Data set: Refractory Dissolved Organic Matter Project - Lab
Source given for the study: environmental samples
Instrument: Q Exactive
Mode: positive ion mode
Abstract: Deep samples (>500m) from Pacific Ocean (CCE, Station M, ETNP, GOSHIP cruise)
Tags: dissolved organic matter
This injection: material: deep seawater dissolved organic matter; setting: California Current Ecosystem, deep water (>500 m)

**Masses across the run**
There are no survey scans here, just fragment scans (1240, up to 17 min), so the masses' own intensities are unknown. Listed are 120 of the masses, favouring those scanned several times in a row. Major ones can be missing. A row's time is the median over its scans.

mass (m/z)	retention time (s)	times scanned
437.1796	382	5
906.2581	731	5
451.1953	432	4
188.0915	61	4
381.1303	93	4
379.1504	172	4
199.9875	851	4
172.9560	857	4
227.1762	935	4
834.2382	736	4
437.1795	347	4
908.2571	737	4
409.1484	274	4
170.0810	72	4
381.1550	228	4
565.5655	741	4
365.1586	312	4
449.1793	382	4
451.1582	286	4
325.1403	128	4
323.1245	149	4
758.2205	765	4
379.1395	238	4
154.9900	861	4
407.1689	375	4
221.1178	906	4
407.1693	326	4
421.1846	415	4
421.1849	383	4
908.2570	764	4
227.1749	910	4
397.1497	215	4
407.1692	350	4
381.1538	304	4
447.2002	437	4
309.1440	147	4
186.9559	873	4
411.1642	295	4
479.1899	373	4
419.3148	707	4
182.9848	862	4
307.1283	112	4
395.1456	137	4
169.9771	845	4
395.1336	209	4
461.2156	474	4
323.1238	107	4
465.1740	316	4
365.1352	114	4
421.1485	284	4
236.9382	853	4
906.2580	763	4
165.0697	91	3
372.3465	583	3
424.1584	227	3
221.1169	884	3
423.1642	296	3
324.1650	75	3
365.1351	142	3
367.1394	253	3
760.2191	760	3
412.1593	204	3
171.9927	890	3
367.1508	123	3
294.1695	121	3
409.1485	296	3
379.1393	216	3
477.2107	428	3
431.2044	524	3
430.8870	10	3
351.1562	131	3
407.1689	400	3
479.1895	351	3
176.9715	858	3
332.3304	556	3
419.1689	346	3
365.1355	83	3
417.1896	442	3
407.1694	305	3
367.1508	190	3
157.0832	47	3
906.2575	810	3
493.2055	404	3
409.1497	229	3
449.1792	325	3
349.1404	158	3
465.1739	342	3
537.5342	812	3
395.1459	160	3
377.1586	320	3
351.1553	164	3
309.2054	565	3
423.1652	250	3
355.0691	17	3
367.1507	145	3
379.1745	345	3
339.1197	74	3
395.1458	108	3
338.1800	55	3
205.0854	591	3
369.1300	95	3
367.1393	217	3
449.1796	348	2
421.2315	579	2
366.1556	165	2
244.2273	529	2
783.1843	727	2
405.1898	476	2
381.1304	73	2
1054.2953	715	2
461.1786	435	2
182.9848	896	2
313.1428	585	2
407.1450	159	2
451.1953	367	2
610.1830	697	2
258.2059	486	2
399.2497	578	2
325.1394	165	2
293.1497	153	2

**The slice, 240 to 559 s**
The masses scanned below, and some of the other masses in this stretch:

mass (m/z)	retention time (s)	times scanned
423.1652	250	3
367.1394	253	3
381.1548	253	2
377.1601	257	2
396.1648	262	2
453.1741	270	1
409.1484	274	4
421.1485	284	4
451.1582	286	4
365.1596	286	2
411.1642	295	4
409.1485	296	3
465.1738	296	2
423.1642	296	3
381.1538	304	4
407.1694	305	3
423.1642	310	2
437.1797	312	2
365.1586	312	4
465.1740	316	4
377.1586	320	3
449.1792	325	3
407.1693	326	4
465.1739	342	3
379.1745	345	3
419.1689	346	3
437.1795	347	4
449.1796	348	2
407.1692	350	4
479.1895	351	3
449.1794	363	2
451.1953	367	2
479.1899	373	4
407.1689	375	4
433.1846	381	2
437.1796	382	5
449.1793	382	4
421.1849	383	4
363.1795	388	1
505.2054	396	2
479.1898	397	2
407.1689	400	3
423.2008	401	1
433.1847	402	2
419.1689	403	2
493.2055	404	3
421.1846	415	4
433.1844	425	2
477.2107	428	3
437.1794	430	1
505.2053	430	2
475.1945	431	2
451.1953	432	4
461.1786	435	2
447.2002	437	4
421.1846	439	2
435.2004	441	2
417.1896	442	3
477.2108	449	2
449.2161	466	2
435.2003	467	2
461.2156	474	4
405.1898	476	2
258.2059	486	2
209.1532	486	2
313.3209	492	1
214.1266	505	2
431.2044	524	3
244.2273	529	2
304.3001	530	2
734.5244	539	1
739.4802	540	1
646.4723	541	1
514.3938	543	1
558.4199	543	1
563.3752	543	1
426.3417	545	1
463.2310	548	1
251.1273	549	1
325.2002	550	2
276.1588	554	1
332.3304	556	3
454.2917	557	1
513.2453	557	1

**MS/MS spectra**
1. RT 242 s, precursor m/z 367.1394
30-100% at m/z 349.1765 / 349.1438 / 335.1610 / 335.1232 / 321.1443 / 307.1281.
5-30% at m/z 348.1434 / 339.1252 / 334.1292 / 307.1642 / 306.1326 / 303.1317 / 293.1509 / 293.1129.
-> Likely metal adduct ion. Estimated probability 0.51.

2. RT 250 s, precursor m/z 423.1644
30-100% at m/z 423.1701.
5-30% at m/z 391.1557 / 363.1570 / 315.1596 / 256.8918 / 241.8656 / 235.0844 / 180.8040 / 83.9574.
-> Composition C21H27O9+; not identified further. This scan alone may not settle the call.

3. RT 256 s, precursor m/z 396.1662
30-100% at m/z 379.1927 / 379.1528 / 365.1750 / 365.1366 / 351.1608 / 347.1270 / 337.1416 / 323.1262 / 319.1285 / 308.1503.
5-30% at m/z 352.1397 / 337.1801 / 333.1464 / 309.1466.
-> Not annotated.

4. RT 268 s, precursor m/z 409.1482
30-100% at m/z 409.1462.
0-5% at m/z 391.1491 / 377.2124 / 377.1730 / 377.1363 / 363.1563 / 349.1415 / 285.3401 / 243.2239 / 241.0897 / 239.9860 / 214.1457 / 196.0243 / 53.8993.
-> Composition C20H25O9+; not identified further. This scan alone may not settle the call.

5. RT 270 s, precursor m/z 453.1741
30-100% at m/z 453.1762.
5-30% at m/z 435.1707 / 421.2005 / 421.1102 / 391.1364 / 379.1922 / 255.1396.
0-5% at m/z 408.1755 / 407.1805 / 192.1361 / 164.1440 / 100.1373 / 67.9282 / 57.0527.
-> Best ion formula, uncertain: C22H29O10+. Another ion of the same compound would help confirm this.

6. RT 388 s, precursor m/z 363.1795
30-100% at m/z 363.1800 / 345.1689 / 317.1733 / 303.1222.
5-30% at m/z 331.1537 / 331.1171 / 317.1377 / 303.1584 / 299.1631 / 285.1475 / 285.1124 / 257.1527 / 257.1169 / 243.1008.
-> C20H27O6+; most likely C20H26O6 as [M+H]+. No structure assigned. Estimated probability 0.92.
Peak formulas, by exact mass: 243.1008 C15H15O3+; 257.1169 C16H17O3+; 257.1527 C17H21O2+; 285.1475 C18H21O3+ (C2H6O3 lost); 299.1631 C19H23O3+ (CH2O2 + H2O lost); 303.1222 C17H19O5+ (C3H8O lost); 303.1584 C18H23O4+ (C2H4O2 lost); 317.1377 C18H21O5+ (C2H6O lost); 317.1733 C19H25O4+ (CH2O2 lost); 345.1689 C20H25O5+ (H2O lost); 363.1800 C20H27O6+ precursor

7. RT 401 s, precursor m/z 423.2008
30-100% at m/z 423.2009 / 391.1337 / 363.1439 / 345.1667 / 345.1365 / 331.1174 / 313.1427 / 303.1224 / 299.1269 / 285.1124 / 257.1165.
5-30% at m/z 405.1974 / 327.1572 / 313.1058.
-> Composition C22H31O8+; not identified further. Another ion of the same compound would help confirm this.

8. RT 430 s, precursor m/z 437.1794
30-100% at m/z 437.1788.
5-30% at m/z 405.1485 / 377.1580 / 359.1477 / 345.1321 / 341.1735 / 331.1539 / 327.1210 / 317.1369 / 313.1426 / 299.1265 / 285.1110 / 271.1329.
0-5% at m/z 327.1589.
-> C22H29O9+; most likely C22H28O9 as [M+H]+. No structure assigned. Estimated probability 0.90.
Peak formulas, by exact mass: 285.1110 C17H17O4+; 299.1265 C18H19O4+; 313.1426 C19H21O4+; 317.1369 C18H21O5+; 327.1210 C19H19O5+; 341.1735 C21H25O4+ (CH4O5 lost); 345.1321 C19H21O6+ (C3H8O3 lost); 359.1477 C20H23O6+ (C2H6O3 lost); 377.1580 C20H25O7+ (C2H4O2 lost); 437.1788 C22H29O9+ precursor

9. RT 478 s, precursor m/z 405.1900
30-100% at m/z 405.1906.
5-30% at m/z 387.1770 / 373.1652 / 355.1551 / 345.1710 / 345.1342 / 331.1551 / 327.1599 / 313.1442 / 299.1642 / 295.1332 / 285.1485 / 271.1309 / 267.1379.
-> Best ion formula, uncertain: C22H29O7+. This spectrum alone may not be enough to confirm it.

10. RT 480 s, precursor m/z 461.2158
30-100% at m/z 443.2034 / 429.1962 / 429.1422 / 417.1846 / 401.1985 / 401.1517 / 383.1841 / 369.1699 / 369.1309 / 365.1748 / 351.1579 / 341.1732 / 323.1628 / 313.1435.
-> Composition C25H33O8+; not identified further.

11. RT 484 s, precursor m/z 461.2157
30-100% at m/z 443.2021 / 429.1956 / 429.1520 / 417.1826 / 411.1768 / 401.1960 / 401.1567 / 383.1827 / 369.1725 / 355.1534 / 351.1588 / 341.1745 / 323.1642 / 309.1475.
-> Best ion formula, uncertain: C25H33O8+. This scan alone may not settle the call.

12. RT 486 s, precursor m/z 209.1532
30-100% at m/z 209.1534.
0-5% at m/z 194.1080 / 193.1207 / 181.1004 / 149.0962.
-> Best ion formula, uncertain: C13H21O2+.

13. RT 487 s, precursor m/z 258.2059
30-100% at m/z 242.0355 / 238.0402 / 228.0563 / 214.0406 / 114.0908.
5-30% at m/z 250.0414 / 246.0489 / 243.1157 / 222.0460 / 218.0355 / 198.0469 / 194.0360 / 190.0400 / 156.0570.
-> Composition C14H28NO3+; not identified further. This scan alone may not settle the call.

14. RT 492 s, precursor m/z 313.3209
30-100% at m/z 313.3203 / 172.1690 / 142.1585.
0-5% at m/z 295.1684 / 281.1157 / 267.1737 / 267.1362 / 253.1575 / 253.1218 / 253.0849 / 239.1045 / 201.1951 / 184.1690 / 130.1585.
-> C19H41N2O+; most likely C19H40N2O as [M+H]+. No structure assigned. Estimated probability 0.98. Likely class: Carboxylic acids and derivatives.
Peak formulas, by exact mass: 142.1585 C9H20N+; 172.1690 C10H22NO+; 313.3203 C19H41N2O+ precursor
Ranked candidates for C19H40N2O [M+H]+: CCCCCCCCNCCC(=O)NCCCCCCCC (in silico), p=0.10; something else, p=0.90

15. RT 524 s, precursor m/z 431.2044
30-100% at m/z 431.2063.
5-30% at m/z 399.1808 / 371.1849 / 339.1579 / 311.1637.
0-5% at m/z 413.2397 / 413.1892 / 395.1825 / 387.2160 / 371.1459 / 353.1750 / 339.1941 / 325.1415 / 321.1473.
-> Best ion formula, uncertain: C24H31O7+. This scan alone may not settle the call. Estimated probability 0.88.
Peak formulas, by exact mass: 311.1637 C20H23O3+; 321.1473 C21H21O3+; 325.1415 C20H21O4+; 339.1579 C21H23O4+ (C3H8O3 lost); 339.1941 C22H27O3+ (C2H4O4 lost); 387.2160 C23H31O5+ (CO2 lost); 431.2063 C24H31O7+ precursor

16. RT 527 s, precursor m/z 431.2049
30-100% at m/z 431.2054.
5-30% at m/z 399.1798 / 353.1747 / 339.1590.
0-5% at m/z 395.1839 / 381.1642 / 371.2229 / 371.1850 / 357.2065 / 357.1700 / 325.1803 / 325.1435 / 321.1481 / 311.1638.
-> Best ion formula, uncertain: C24H31O7+. This scan alone may not settle the call.

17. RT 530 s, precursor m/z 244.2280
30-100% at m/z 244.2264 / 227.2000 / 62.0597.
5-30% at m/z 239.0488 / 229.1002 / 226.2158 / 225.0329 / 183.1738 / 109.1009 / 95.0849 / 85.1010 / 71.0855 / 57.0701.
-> Neutral losses: NH3 to 227.2000. Low-mass fragments fit 85.1010 C6H13+, 71.0855 C5H11+, 62.0597 C2H8NO+, 57.0701 C4H9+.

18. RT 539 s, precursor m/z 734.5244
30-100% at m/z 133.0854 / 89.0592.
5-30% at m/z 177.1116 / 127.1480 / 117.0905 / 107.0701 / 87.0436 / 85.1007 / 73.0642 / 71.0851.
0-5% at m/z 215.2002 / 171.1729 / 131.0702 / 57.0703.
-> [M+NH4]+ of C35H72O14; a weak lead is CCCCCCCCCOCCOCCOCCOCCOCCOCCOCCOCCOCCOCCOCCOCCOCCO or something close to it. Estimated probability 0.52. Likely class: Organooxygen compounds.
Peak formulas, by exact mass: 71.0851 C5H11+; 73.0642 C4H9O+; 85.1007 C6H13+; 87.0436 C4H7O2+; 89.0592 C4H9O2+; 107.0701 C4H11O3+; 117.0905 C6H13O2+; 127.1480 C9H19+; 131.0702 C6H11O3+; 133.0854 C6H13O3+; 177.1116 C8H17O4+; 215.2002 C13H27O2+
Ranked candidates for C35H72O14 [M+NH4]+: CCCCCCCCCOCCOCCOCCOCCOCCOCCOCCOCCOCCOCCOCCOCCOCCO, p=0.40; something else, p=0.60

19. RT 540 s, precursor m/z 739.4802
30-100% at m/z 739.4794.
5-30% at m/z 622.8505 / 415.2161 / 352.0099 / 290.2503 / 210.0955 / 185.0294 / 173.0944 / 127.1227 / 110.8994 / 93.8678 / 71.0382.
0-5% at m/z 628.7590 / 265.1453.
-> Comes out with scan 18, and the two masses fit one molecule, C35H72O14, as [M+NH4]+ there and [M+Na]+ here. The ion is then C35H72NaO14+.

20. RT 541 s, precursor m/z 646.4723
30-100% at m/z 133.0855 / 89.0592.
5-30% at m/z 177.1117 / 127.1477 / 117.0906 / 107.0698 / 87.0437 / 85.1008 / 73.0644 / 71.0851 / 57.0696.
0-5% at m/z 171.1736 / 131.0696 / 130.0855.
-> C31H68NO12+; most likely C31H64O12 as [M+NH4]+. No structure assigned. Estimated probability 0.99. Likely class: Organooxygen compounds.
Peak formulas, by exact mass: 57.0696 C4H9+; 71.0851 C5H11+; 73.0644 C4H9O+; 85.1008 C6H13+; 87.0437 C4H7O2+; 89.0592 C4H9O2+; 107.0698 C4H11O3+; 117.0906 C6H13O2+; 127.1477 C9H19+; 131.0696 C6H11O3+; 133.0855 C6H13O3+; 171.1736 C11H23O+; 177.1117 C8H17O4+
Ranked candidates for C31H64O12 [M+NH4]+: CCCCCCCCCOCCOCCOCCOCCOCCOCCOCCOCCOCCOCCOCCO, p=0.45; something else, p=0.55

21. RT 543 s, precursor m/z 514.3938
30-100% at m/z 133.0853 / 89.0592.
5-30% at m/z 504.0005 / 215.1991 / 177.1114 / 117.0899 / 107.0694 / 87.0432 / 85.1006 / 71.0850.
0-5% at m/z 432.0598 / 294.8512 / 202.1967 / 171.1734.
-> C25H56NO9+; most likely C25H52O9 as [M+NH4]+. No structure assigned. Estimated probability 0.92. Likely class: Organooxygen compounds.
Peak formulas, by exact mass: 71.0850 C5H11+; 85.1006 C6H13+; 87.0432 C4H7O2+; 89.0592 C4H9O2+; 107.0694 C4H11O3+; 117.0899 C6H13O2+; 133.0853 C6H13O3+; 177.1114 C8H17O4+; 215.1991 C13H27O2+
Ranked candidates for C25H52O9 [M+NH4]+: CCCCCCCCCOCCOCCOCCOCCOCCOCCOCCOCCO, p=0.46; CC(C)CCCCCCOCCOCCOCCOCCOCCOCCOCCOCCO (in silico), p=0.03; something else, p=0.51

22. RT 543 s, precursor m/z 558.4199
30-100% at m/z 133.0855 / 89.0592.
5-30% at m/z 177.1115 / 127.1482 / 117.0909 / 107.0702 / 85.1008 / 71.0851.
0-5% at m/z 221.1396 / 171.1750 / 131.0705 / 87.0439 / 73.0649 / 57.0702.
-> Tentatively CCCCCCCCCOCCOCCOCCOCCOCCOCCOCCOCCOCCO (C27H56O10, [M+NH4]+). Estimated probability 0.54. Likely class: Organooxygen compounds.
Peak formulas, by exact mass: 71.0851 C5H11+; 73.0649 C4H9O+; 85.1008 C6H13+; 87.0439 C4H7O2+; 89.0592 C4H9O2+; 107.0702 C4H11O3+; 117.0909 C6H13O2+; 127.1482 C9H19+; 133.0855 C6H13O3+; 177.1115 C8H17O4+
Ranked candidates for C27H56O10 [M+NH4]+: CCCCCCCCCOCCOCCOCCOCCOCCOCCOCCOCCOCCO, p=0.54; something else, p=0.46

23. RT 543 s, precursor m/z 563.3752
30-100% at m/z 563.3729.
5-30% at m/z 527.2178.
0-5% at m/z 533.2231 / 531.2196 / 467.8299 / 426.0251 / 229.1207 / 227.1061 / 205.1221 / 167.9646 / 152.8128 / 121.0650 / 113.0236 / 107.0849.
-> Elutes with scan 22, and the two masses fit one molecule, C27H56O10, as [M+NH4]+ there and [M+Na]+ here. Without that clue: Low-mass fragments fit 107.0849 C8H11+.

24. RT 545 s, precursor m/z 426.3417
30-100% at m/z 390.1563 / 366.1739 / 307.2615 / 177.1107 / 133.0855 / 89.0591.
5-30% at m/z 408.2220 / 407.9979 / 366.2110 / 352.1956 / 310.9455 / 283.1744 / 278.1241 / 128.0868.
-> Best ion formula, uncertain: C21H48NO7+. This spectrum alone may not be enough to confirm it. Estimated probability 0.52.
Peak formulas, by exact mass: 89.0591 C4H9O2+; 133.0855 C6H13O3+; 177.1107 C8H17O4+; 283.1744 C12H27O7+; 307.2615 C20H35O2+
Ranked candidates for C21H44O7 [M+NH4]+: CC(O)COC(C)COC(C)COC(C)COC(C)COC(C)COC(C)C (in silico), p=0.06; CC(C)OC(C)COC(C)COC(C)COC(C)COC(C)COC(C)CO, p=0.04; something else, p=0.90

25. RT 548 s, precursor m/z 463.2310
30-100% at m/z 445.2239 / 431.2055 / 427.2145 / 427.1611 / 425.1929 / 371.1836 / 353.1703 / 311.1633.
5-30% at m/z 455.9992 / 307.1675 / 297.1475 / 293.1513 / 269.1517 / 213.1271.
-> Not annotated.

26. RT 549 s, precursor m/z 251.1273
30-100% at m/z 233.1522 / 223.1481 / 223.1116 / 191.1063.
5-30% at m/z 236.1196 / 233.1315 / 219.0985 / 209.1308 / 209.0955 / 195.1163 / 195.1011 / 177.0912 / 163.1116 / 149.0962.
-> Composition C14H19O4+; not identified further. This scan alone may not settle the call.

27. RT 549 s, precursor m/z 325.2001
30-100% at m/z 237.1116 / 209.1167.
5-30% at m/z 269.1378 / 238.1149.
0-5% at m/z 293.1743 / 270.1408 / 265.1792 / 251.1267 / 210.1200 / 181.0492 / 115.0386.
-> C18H29O5+; most likely C18H28O5 as [M+H]+. No structure assigned. Estimated probability 0.82.
Peak formulas, by exact mass: 209.1167 C12H17O3+; 237.1116 C13H17O4+ (C5H12O lost); 269.1378 C14H21O5+ (C4H8 lost)

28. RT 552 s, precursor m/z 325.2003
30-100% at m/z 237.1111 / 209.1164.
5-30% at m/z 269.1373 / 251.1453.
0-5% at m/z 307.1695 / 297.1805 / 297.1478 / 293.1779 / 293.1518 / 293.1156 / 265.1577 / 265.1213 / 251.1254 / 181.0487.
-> C18H29O5+; most likely C18H28O5 as [M+H]+. No structure assigned. This scan alone may not settle the call. Estimated probability 0.78.
Peak formulas, by exact mass: 209.1164 C12H17O3+; 237.1111 C13H17O4+ (C5H12O lost); 269.1373 C14H21O5+ (C4H8 lost)

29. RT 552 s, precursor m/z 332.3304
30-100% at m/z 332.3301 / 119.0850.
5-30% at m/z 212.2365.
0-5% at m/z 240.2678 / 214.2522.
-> [M]+ of C23H42N; probably dodecyl-[(4-ethylphenyl)methyl]-dimethylazanium, CCCCCCCCCCCC[N+](C)(C)Cc1ccc(CC)cc1 or a near isomer. Estimated probability 0.72. Likely class: Benzene and substituted derivatives.
Peak formulas, by exact mass: 119.0850 C9H11+; 212.2365 C14H30N+; 214.2522 C14H32N+; 332.3301 C23H42N+ precursor

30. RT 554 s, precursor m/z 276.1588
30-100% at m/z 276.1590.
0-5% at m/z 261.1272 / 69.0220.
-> Best ion formula, uncertain: C16H22NO3+. This scan alone may not settle the call.

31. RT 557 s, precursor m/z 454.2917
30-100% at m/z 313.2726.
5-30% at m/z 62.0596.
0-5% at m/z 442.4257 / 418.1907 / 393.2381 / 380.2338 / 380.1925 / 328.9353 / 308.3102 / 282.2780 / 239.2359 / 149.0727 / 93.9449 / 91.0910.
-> [M+H]+ of LPE 16:0, C21H44NO7P (rule-based lipid annotation).
Peak formulas, by exact mass: 62.0596 C2H8NO+; 282.2780 C18H36NO+; 313.2726 C19H37O3+

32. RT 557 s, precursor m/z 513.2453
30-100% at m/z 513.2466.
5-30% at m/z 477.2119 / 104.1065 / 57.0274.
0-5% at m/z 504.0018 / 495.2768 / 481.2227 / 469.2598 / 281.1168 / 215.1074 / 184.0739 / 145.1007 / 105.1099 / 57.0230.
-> Low-mass fragments fit 145.1007 C11H13+, 104.1065 C5H14NO+.

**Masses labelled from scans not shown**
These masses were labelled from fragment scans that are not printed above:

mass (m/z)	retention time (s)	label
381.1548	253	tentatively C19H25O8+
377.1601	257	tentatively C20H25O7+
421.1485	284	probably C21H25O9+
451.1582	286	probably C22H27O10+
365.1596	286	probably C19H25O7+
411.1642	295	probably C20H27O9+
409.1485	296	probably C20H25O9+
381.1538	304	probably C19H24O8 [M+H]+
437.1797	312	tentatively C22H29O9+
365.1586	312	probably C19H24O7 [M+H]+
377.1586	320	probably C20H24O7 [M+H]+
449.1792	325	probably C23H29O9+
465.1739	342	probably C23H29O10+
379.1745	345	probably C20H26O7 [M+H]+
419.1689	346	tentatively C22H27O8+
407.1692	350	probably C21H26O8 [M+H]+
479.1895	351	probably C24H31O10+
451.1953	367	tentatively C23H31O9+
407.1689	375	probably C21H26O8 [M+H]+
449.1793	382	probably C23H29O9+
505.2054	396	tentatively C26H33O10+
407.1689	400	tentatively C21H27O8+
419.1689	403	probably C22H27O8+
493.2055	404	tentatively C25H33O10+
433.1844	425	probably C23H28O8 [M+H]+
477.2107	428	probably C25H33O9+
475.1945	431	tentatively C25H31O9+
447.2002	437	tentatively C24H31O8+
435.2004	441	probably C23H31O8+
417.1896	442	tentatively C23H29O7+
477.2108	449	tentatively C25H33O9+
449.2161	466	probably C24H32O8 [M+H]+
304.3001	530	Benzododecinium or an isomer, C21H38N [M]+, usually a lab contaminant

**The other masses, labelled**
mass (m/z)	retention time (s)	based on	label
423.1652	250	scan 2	probably C21H27O9+
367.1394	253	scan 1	probably a metal adduct ion
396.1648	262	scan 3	unassigned
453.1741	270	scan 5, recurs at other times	tentatively C22H29O10+ (perhaps background, or a peak's tail)
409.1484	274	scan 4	probably C20H25O9+
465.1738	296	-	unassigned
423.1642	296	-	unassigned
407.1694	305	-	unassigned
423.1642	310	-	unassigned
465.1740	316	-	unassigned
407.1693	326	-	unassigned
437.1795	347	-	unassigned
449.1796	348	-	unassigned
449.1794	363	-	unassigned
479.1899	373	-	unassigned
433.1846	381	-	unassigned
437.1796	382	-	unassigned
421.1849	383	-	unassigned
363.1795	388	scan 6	probably C20H26O6 [M+H]+
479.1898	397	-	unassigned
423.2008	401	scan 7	probably C22H31O8+
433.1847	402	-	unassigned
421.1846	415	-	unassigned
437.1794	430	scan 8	probably C22H28O9 [M+H]+
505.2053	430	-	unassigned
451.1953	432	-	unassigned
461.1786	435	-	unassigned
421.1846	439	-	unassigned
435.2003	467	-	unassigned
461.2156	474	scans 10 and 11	probably C25H33O8+
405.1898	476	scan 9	tentatively C22H29O7+
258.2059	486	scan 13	probably C14H28NO3+
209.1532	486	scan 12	tentatively C13H21O2+
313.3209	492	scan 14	probably C19H40N2O [M+H]+
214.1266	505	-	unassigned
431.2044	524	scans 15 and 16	tentatively C24H31O7+
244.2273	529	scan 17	unassigned
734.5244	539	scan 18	tentatively CCCCCCCCCOCCOCCOCCOCCOCCOCCOCCOCCOCCOCCOCCOCCOCCO or an isomer, C35H72O14 [M+NH4]+, usually a lab contaminant
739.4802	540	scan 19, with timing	probably [M+Na]+ of the molecule that gives 734.5244 (C35H72O14), usually a lab contaminant
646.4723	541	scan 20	probably C31H64O12 [M+NH4]+
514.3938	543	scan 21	probably C25H52O9 [M+NH4]+
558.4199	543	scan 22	tentatively CCCCCCCCCOCCOCCOCCOCCOCCOCCOCCOCCOCCO, C27H56O10 [M+NH4]+, usually a lab contaminant
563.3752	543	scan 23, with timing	probably [M+Na]+ of the molecule that gives 558.4199 (tentatively CCCCCCCCCOCCOCCOCCOCCOCCOCCOCCOCCOCCO), usually a lab contaminant
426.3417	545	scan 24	tentatively C21H48NO7+
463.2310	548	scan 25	unassigned
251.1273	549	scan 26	probably C14H19O4+
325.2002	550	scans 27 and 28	probably C18H28O5 [M+H]+
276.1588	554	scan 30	tentatively C16H22NO3+
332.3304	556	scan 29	likely dodecyl-[(4-ethylphenyl)methyl]-dimethylazanium or an isomer, C23H42N [M]+, usually a lab contaminant
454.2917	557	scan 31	LPE 16:0, C21H44NO7P [M+H]+
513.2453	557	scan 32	unassigned

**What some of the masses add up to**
- At 539 s, 2 masses probably come from one molecule, tentatively CCCCCCCCCOCCOCCOCCOCCOCCOCCOCCOCCOCCOCCOCCOCCOCCO or an isomer (C35H72O14), usually a lab contaminant: 734.5244 [M+NH4]+ and 739.4802 [M+Na]+.
- At 543 s, 2 masses probably come from one molecule, tentatively CCCCCCCCCOCCOCCOCCOCCOCCOCCOCCOCCOCCO (C27H56O10), usually a lab contaminant: 558.4199 [M+NH4]+ and 563.3752 [M+Na]+.